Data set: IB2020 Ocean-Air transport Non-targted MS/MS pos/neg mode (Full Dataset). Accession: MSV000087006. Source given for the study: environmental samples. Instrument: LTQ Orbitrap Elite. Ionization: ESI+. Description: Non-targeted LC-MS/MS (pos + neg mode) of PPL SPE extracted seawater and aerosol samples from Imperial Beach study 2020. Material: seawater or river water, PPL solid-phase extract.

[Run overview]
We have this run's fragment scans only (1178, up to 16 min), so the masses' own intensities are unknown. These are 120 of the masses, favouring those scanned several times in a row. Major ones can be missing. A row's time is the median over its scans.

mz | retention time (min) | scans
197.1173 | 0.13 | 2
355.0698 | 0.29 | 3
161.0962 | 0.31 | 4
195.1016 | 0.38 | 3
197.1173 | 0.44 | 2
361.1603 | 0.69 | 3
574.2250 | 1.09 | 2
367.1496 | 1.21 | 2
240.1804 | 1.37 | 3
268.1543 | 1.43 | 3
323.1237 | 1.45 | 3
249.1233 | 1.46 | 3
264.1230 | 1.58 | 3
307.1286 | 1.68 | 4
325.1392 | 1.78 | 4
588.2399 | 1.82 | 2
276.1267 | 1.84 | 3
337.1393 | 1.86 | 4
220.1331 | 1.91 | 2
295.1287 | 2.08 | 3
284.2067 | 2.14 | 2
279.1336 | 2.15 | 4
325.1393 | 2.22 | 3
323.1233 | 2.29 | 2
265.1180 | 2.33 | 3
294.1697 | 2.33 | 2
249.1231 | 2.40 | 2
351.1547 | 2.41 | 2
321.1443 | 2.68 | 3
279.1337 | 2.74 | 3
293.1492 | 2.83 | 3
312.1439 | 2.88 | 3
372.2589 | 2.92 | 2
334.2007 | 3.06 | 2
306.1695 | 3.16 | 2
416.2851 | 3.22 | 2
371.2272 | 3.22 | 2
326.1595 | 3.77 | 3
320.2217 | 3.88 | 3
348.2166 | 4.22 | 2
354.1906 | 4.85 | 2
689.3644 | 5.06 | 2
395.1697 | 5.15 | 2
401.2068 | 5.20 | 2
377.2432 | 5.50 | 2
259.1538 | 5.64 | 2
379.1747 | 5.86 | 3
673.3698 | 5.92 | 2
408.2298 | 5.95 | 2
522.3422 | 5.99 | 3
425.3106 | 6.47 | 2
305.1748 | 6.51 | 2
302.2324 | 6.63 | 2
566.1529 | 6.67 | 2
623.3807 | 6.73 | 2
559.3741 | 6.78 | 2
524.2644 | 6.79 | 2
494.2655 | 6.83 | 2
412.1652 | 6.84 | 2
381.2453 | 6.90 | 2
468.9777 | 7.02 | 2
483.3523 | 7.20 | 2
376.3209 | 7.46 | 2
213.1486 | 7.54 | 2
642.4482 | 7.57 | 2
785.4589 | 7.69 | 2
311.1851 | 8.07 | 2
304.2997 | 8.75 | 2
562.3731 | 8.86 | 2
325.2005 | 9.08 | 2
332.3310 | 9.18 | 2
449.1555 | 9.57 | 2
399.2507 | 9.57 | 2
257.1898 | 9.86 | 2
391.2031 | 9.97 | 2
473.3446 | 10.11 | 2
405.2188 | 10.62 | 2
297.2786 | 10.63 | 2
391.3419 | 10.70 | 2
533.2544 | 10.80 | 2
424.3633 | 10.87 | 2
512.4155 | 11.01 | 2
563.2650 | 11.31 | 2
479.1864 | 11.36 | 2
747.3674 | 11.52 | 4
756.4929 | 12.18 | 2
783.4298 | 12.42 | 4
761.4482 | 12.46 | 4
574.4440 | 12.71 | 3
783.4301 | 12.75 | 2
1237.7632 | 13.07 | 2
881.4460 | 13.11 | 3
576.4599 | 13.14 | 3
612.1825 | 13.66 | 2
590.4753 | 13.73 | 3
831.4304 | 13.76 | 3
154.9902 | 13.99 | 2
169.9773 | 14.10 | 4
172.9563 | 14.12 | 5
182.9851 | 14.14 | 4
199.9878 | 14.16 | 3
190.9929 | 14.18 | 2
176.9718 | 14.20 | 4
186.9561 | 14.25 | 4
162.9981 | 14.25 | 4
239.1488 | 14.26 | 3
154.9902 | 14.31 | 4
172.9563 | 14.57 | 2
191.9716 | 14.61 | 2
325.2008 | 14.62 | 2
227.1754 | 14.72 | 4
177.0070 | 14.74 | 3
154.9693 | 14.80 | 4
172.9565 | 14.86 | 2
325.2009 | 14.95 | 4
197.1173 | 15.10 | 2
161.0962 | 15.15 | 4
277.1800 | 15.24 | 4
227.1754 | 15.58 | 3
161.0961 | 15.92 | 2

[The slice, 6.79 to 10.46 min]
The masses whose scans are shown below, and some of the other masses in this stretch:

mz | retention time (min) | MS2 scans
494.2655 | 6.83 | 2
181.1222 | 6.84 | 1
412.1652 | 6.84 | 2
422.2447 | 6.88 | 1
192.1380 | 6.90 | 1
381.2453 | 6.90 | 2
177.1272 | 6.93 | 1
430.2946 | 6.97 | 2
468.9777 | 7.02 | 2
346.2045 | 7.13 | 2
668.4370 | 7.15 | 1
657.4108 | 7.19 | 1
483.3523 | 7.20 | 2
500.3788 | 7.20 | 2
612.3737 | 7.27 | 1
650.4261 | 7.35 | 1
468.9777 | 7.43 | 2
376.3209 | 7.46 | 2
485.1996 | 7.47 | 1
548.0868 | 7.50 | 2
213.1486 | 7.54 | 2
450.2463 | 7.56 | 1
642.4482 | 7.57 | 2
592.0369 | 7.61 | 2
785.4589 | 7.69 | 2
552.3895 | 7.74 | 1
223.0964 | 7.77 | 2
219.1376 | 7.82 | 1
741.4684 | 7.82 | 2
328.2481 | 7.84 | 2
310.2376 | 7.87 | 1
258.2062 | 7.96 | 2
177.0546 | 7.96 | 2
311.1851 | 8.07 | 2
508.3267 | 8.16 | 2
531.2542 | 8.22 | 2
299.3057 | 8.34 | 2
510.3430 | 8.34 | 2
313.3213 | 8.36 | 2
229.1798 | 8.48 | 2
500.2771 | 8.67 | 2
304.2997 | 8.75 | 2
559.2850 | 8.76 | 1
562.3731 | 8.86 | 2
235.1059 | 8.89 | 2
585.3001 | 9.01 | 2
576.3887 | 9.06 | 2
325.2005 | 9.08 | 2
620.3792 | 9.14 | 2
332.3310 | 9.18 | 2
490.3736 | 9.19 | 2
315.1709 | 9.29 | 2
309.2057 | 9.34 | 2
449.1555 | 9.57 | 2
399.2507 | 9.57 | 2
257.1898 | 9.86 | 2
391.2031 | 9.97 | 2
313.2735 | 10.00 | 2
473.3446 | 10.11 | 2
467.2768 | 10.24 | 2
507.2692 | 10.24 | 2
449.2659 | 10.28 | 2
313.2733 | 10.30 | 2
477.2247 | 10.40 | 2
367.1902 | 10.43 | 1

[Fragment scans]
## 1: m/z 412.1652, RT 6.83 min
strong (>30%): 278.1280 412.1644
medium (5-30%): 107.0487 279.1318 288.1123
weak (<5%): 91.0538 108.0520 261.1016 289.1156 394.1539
[M+H]+ of Coelenteramide (C25H21N3O3); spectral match. O=C(Cc1ccc(O)cc1)Nc1ncc(-c2ccc(O)cc2)nc1Cc1ccccc1 Stereochemistry is not determined.
Peak assignments:
91.0538 = C7H7+ benzyl/tropylium
107.0487 = C7H7O+ hydroxybenzyl
261.1016 = C17H13N2O+ from *c1ncc(-c2ccc(O)cc2)nc1Cc1ccccc1
278.1280 = C17H16N3O+ from *Nc1ncc(-c2ccc(O)cc2)nc1Cc1ccccc1
288.1123 = C18H14N3O+ (loss of C7H8O2)
394.1539 = C25H20N3O2+ (loss of H2O)
412.1644 = C25H22N3O3+ (precursor)

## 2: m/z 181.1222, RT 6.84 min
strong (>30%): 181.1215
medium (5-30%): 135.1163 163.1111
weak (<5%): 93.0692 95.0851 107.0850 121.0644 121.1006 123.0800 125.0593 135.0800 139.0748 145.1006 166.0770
Tentative: Dihydroactinidiolide (C11H16O2, [M+H]+), CC1(C)CCCC2(C)OC(=O)C=C12, or a close isomer.
Peak assignments:
93.0692 = C7H9+ (loss of C4H8O2)
95.0851 = C7H11+ (loss of C4H6O2)
107.0850 = C8H11+ (loss of C3H6O2)
121.1006 = C9H13+ (loss of C2H4O2)
123.0800 = C8H11O+ (loss of C3H6O)
125.0593 = C7H9O2+ (loss of C4H8)
135.1163 = C10H15+ (loss of CH2O2)
139.0748 = C8H11O2+ (loss of C3H6)
145.1006 = C11H13+ (loss of 2 H2O)
163.1111 = C11H15O+ (loss of H2O)
181.1215 = C11H17O2+ (precursor)

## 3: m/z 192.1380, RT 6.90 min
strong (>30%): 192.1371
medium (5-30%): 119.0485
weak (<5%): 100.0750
Composition C12H18NO+; not identified further. Estimated probability 1.00.
Peak assignments:
119.0485 = C8H7O+ (loss of C4H11N)
192.1371 = C12H18NO+ (precursor)

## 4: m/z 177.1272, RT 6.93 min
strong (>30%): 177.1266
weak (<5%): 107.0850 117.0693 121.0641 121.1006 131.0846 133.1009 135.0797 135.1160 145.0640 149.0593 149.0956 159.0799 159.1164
Composition C12H17O+; not identified further. Estimated probability 1.00.
Peak assignments:
107.0850 = C8H11+ (loss of C4H6O)
117.0693 = C9H9+ (loss of C3H8O)
121.0641 = C8H9O+ (loss of C4H8)
121.1006 = C9H13+ (loss of C3H4O)
131.0846 = C10H11+ (loss of C2H6O)
133.1009 = C10H13+ (loss of C2H4O)
135.0797 = C9H11O+ (loss of C3H6)
135.1160 = C10H15+ (loss of C2H2O)
149.0956 = C10H13O+ (loss of C2H4)
159.1164 = C12H15+ (loss of H2O)
177.1266 = C12H17O+ (precursor)

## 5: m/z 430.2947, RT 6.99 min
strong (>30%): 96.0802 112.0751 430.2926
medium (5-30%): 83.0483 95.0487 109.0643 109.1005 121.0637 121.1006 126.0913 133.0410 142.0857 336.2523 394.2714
Composition C26H40NO4+; not identified further. Estimated probability 1.00.
Peak assignments:
83.0483 = C5H7O+
95.0487 = C6H7O+
96.0802 = C6H10N+
109.0643 = C7H9O+
109.1005 = C8H13+
112.0751 = C6H10NO+
121.0637 = C8H9O+
121.1006 = C9H13+
126.0913 = C7H12NO+
142.0857 = C7H12NO2+
336.2523 = C20H34NO3+ (loss of C6H6O)
394.2714 = C26H36NO2+ (loss of 2 H2O)
430.2926 = C26H40NO4+ (precursor)

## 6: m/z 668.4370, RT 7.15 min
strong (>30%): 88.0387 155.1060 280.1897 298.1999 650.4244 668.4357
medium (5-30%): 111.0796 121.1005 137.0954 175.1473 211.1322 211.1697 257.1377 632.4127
Composition C36H62NO10+; not identified further. Estimated probability 0.93.
Peak assignments:
88.0387 = C3H6NO2+
111.0796 = C7H11O+
121.1005 = C9H13+
137.0954 = C9H13O+
155.1060 = C9H15O2+
175.1473 = C13H19+
211.1322 = C12H19O3+
257.1377 = C13H21O5+
280.1897 = C16H26NO3+
298.1999 = C16H28NO4+
632.4127 = C36H58NO8+ (loss of 2 H2O)
650.4244 = C36H60NO9+ (loss of H2O)
668.4357 = C36H62NO10+ (precursor)

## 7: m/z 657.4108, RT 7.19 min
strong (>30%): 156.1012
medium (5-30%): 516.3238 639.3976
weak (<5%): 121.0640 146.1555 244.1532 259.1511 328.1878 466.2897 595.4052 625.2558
Best ion formula, uncertain: C37H57N2O8+. Estimated probability 0.54.
Peak assignments:
156.1012 = C8H14NO2+
244.1532 = C12H22NO4+
639.3976 = C37H55N2O7+ (loss of H2O)

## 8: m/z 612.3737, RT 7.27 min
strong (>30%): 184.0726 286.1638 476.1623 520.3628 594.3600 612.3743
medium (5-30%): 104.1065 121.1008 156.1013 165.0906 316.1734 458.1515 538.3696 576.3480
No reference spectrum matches. No formula scored well. Neutral losses: H2O to 594.3600. By mass alone: 165.0906 C10H13O2+, 156.1013 C8H14NO2+, 121.1008 C9H13+, 104.1065 C5H14NO+. Commonly read as 104.1065 (choline), though other structures fit.

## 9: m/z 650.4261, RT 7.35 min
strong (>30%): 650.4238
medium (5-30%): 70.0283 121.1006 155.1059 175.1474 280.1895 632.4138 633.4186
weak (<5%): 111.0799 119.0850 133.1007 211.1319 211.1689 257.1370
Best ion formula, uncertain: C36H60NO9+. Estimated probability 0.61.
Peak assignments:
70.0283 = C3H4NO+
111.0799 = C7H11O+
119.0850 = C9H11+
121.1006 = C9H13+
133.1007 = C10H13+
155.1059 = C9H15O2+
175.1474 = C13H19+
211.1319 = C12H19O3+
211.1689 = C13H23O2+
257.1370 = C13H21O5+
280.1895 = C16H26NO3+
632.4138 = C36H58NO8+ (loss of H2O)
650.4238 = C36H60NO9+ (precursor)

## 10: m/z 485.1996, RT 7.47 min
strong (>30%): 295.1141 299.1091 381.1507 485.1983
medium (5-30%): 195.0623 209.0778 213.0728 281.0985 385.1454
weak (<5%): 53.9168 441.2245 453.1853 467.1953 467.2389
Likely formula C21H34O11 ([M+Na]+, ion C21H34NaO11+). Estimated probability 0.99.
Peak assignments:
195.0623 = C8H12NaO4+
209.0778 = C9H14NaO4+
213.0728 = C8H14NaO5+
281.0985 = C12H18NaO6+
295.1141 = C13H20NaO6+ (loss of C8H14O5)
299.1091 = C12H20NaO7+ (loss of C9H14O4)
381.1507 = C17H26NaO8+ (loss of C4H8O3)
385.1454 = C16H26NaO9+ (loss of C5H8O2)
485.1983 = C21H34NaO11+ (precursor)
Structure candidates for C21H34O11 [M+Na]+, most likely first:
COC(=O)CC(C)OC(=O)CC(C)OC(=O)CC(C)OC(=O)CC(C)OC(=O)CC(C)O (in silico) 0.23
other 0.77

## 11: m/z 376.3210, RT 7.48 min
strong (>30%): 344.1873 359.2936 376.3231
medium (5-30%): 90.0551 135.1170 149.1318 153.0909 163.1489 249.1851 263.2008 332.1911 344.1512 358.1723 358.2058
Composition C24H42NO2+; not identified further. A better scan would help confirm this.

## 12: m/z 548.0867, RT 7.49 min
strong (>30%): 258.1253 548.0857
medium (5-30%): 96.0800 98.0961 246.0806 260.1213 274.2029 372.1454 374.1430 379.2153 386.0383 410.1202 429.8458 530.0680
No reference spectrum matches. No formula scored well. By mass alone: 98.0961 C6H12N+, 96.0800 C6H10N+.

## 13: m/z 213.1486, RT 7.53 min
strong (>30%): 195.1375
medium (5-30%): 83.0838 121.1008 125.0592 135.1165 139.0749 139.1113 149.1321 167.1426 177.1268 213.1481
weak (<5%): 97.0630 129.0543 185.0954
Likely formula C12H20O3 ([M+H]+, ion C12H21O3+). Estimated probability 0.92.
Peak assignments:
121.1008 = C9H13+ (loss of C3H8O3)
125.0592 = C7H9O2+ (loss of C5H12O)
135.1165 = C10H15+ (loss of C2H6O3)
139.0749 = C8H11O2+ (loss of C4H10O)
139.1113 = C9H15O+ (loss of C3H6O2)
149.1321 = C11H17+ (loss of CH2O2 + H2O)
167.1426 = C11H19O+ (loss of CH2O2)
177.1268 = C12H17O+ (loss of 2 H2O)
195.1375 = C12H19O2+ (loss of H2O)
213.1481 = C12H21O3+ (precursor)
Structure candidates for C12H20O3 [M+H]+, most likely first:
5-hexyl-4-hydroxy-3,5-dimethylfuran-2-one, CCCCCCC1(C)OC(=O)C(C)=C1O 0.08
CCCC(C)C1OC(=O)C(C)C(=O)C1C (in silico) 0.04
Alkyldihydropyrone D, CC1=C(O)CC(CCCC(C)C)OC1=O 0.03
other 0.85

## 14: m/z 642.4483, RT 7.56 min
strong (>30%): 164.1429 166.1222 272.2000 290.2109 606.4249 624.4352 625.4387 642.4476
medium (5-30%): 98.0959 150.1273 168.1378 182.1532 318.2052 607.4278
Likely formula C37H59N3O6 ([M+H]+, ion C37H60N3O6+). Estimated probability 0.70.
Peak assignments:
98.0959 = C6H12N+
150.1273 = C10H16N+
164.1429 = C11H18N+
166.1222 = C10H16NO+
168.1378 = C10H18NO+
182.1532 = C11H20NO+
272.2000 = C18H26NO+
290.2109 = C18H28NO2+
318.2052 = C19H28NO3+
606.4249 = C37H56N3O4+ (loss of 2 H2O)
624.4352 = C37H58N3O5+ (loss of H2O)
642.4476 = C37H60N3O6+ (precursor)

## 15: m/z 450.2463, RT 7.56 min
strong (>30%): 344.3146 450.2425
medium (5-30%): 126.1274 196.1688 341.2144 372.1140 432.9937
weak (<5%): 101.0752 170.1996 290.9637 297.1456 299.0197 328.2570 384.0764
Best ion formula, uncertain: C22H37NNaO7+. This ion alone may not settle the call.

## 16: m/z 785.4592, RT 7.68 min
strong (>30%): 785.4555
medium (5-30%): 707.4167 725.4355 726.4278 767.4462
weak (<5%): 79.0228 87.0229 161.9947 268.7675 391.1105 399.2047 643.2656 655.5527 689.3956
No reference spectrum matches. No formula scored well. Neutral losses: H2O to 767.4462, C2H4O2 to 725.4355.

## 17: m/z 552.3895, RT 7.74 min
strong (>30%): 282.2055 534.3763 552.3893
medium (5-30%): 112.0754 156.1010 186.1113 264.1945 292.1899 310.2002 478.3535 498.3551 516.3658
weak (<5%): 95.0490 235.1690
Composition C31H54NO7+; not identified further. Estimated probability 0.94.
Peak assignments:
95.0490 = C6H7O+
112.0754 = C6H10NO+
156.1010 = C8H14NO2+
186.1113 = C9H16NO3+
235.1690 = C15H23O2+
264.1945 = C16H26NO2+
282.2055 = C16H28NO3+
292.1899 = C17H26NO3+
310.2002 = C17H28NO4+
498.3551 = C31H48NO4+ (loss of 3 H2O)
516.3658 = C31H50NO5+ (loss of 2 H2O)
534.3763 = C31H52NO6+ (loss of H2O)
552.3893 = C31H54NO7+ (precursor)

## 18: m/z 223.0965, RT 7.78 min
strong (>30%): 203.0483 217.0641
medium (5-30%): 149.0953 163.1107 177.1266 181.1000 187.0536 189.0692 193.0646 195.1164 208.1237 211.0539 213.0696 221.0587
Composition C12H15O4+; not identified further. A better scan would help confirm this.

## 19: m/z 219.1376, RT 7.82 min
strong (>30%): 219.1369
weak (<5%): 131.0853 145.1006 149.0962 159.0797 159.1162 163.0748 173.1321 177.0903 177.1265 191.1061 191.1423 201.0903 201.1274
Composition C14H19O2+; not identified further. Estimated probability 1.00.
Peak assignments:
131.0853 = C10H11+ (loss of C4H8O2)
145.1006 = C11H13+ (loss of C3H6O2)
149.0962 = C10H13O+ (loss of C4H6O)
159.0797 = C11H11O+ (loss of C3H8O)
159.1162 = C12H15+ (loss of C2H4O2)
163.0748 = C10H11O2+ (loss of C4H8)
173.1321 = C13H17+ (loss of CH2O2)
177.0903 = C11H13O2+ (loss of C3H6)
177.1265 = C12H17O+ (loss of C2H2O)
191.1061 = C12H15O2+ (loss of C2H4)
191.1423 = C13H19O+ (loss of CO)
201.1274 = C14H17O+ (loss of H2O)
219.1369 = C14H19O2+ (precursor)

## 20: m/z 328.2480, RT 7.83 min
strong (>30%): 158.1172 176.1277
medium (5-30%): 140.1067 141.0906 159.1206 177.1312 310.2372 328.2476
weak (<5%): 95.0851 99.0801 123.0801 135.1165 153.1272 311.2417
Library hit: CC(C)CC1NC(=O)CCCCCCCC(C)OC(=O)CC1O; C18H33NO4; [M+H]+. Stereochemistry is not determined.
Peak assignments:
123.0801 = C8H11O+
135.1165 = C10H15+ (loss of C8H19NO4)
140.1067 = C8H14NO+ (loss of C10H20O3)
158.1172 = C8H16NO2+ (loss of C10H18O2)
176.1277 = C8H18NO3+ (loss of C10H16O)
310.2372 = C18H32NO3+ (loss of H2O)
328.2476 = C18H34NO4+ (precursor)

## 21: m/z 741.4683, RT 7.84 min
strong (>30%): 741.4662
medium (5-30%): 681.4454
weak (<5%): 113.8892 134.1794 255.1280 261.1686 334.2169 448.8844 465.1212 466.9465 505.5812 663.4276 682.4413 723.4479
Best ion formula, uncertain: C45H66NaO7+. A better scan would help confirm this. Estimated probability 0.70.
Peak assignments:
261.1686 = C13H25O5+
681.4454 = C43H62NaO5+ (loss of C2H4O2)
741.4662 = C45H66NaO7+ (precursor)

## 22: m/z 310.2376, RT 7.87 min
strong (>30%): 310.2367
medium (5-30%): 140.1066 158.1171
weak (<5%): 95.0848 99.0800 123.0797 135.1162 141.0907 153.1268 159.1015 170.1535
Elutes with scan 20, and together they fit one molecule, C18H33NO4, as [M+H]+ there and [M+H-H2O]+ here. So this ion is probably C18H32NO3+.
Peak assignments:
140.1066 = C8H14NO+ (loss of C10H18O2)
141.0907 = C8H13O2+ (loss of C10H19NO)
158.1171 = C8H16NO2+ (loss of C10H16O)
310.2367 = C18H32NO3+ (precursor)

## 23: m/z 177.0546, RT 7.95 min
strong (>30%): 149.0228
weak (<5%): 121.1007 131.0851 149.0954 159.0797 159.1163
Tentatively Monoethyl phthalate, CCOC(=O)c1ccccc1C(=O)O (C10H10O4, [M+H-H2O]+). Estimated probability 0.65.
Peak assignments:
149.0228 = C8H5O3+ (loss of C2H4)
Structure candidates for C10H10O4 [M+H-H2O]+, most likely first:
Monoethyl phthalate, CCOC(=O)c1ccccc1C(=O)O 0.65
other 0.35

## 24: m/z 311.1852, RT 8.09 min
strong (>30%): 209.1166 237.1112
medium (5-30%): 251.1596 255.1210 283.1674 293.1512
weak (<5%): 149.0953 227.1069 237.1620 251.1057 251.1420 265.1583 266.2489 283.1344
Likely formula C17H26O5 ([M+H]+, ion C17H27O5+). Estimated probability 0.77.
Peak assignments:
209.1166 = C12H17O3+ (loss of C5H10O2)
237.1112 = C13H17O4+ (loss of C4H10O)
255.1210 = C13H19O5+ (loss of C4H8)

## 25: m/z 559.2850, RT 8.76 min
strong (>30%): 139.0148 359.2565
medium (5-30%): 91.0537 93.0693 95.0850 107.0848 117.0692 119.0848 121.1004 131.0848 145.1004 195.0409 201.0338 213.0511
Best ion formula, uncertain: C28H48O7PS+. Estimated probability 0.85.
Peak assignments:
91.0537 = C7H7+
93.0693 = C7H9+
95.0850 = C7H11+
107.0848 = C8H11+
117.0692 = C9H9+
119.0848 = C9H11+
121.1004 = C9H13+
131.0848 = C10H11+
139.0148 = C3H8O4P+
145.1004 = C11H13+
195.0409 = C6H12O5P+
201.0338 = C5H14O4PS+
213.0511 = C6H14O6P+
359.2565 = C23H35O3+

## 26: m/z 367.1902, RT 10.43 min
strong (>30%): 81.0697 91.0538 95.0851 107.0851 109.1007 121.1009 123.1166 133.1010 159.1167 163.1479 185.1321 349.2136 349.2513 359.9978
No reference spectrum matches. No formula scored well. By mass alone: 133.1010 C10H13+, 123.1166 C9H15+, 121.1009 C9H13+, 109.1007 C8H13+, 107.0851 C8H11+, 95.0851 C7H11+, 91.0538 C7H7+, 81.0697 C6H9+. Commonly read as 91.0538 (benzyl or tropylium), though other structures fit.

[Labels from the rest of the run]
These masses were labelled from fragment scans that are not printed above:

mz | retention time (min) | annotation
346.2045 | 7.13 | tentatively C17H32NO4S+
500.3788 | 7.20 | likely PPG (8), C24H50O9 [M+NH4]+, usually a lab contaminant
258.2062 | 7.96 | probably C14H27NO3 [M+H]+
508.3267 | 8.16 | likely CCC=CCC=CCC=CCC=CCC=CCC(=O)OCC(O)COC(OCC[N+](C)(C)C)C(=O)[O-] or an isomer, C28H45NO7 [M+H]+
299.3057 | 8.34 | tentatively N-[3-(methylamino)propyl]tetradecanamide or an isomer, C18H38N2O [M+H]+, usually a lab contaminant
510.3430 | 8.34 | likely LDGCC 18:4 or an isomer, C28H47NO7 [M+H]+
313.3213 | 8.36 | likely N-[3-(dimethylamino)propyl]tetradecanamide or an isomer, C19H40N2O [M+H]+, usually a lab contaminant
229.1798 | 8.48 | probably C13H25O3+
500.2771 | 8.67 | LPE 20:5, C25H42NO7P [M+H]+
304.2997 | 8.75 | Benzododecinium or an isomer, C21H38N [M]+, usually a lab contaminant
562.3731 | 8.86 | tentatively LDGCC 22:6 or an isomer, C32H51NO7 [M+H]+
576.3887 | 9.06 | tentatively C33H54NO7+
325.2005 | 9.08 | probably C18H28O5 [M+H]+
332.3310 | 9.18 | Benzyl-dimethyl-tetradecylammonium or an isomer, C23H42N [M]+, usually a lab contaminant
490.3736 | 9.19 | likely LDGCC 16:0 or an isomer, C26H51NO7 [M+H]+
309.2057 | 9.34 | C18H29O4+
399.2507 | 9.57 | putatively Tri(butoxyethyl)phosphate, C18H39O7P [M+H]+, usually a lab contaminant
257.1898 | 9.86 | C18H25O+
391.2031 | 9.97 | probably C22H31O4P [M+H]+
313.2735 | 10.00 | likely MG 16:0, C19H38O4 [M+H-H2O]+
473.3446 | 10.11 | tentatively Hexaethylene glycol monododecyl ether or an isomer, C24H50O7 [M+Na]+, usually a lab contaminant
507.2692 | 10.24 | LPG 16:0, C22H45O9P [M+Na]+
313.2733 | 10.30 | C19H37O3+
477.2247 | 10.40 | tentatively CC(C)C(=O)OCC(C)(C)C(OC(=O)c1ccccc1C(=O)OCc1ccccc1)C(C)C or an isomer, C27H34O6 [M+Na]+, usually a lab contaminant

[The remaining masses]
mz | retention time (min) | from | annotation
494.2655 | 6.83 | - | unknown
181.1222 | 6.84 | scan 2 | tentatively Dihydroactinidiolide or an isomer, C11H16O2 [M+H]+
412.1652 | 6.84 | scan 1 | putatively Coelenteramide, C25H21N3O3 [M+H]+
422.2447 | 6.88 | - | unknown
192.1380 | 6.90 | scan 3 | C12H18NO+
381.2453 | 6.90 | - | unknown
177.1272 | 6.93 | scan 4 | C12H17O+
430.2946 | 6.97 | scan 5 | C26H40NO4+
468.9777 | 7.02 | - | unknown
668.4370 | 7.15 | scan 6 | C36H62NO10+
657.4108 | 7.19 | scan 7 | tentatively C37H57N2O8+
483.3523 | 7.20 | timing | probably [M+H]+ of the molecule that gives 500.3788 (likely PPG (8)), usually a lab contaminant
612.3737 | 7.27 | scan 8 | unknown
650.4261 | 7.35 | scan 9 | tentatively C36H60NO9+
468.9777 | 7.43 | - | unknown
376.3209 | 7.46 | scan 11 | probably C24H42NO2+
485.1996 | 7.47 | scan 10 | probably C21H34O11 [M+Na]+
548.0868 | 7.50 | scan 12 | unknown
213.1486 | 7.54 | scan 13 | probably C12H20O3 [M+H]+
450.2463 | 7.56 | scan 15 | tentatively C22H37NNaO7+
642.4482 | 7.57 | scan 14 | probably C37H59N3O6 [M+H]+
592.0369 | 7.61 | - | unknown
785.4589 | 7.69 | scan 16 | unknown
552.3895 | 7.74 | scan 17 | C31H54NO7+
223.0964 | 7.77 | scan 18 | probably C12H15O4+
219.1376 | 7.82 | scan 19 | C14H19O2+
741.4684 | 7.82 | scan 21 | tentatively C45H66NaO7+
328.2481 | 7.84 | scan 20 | putatively CC(C)CC1NC(=O)CCCCCCCC(C)OC(=O)CC1O, C18H33NO4 [M+H]+
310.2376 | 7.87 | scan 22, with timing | probably [M+H-H2O]+ of the molecule that gives 328.2481 (putatively CC(C)CC1NC(=O)CCCCCCCC(C)OC(=O)CC1O)
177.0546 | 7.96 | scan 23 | tentatively Monoethyl phthalate, C10H10O4 [M+H-H2O]+, usually a lab contaminant
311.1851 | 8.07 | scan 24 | probably C17H26O5 [M+H]+
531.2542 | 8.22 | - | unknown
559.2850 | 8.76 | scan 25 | tentatively C28H48O7PS+
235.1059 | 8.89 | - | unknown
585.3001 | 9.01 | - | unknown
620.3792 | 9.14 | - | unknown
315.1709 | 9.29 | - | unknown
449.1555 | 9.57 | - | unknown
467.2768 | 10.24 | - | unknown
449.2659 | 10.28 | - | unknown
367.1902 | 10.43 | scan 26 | unknown

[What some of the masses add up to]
- At 7.20 min, 2 masses probably come from one molecule, likely PPG (8) (C24H50O9), usually a lab contaminant: 500.3788 [M+NH4]+ and 483.3523 [M+H]+.
- At 7.84 min, 2 masses probably come from one molecule, putatively CC(C)CC1NC(=O)CCCCCCCC(C)OC(=O)CC1O (C18H33NO4): 328.2481 [M+H]+ and 310.2376 [M+H-H2O]+.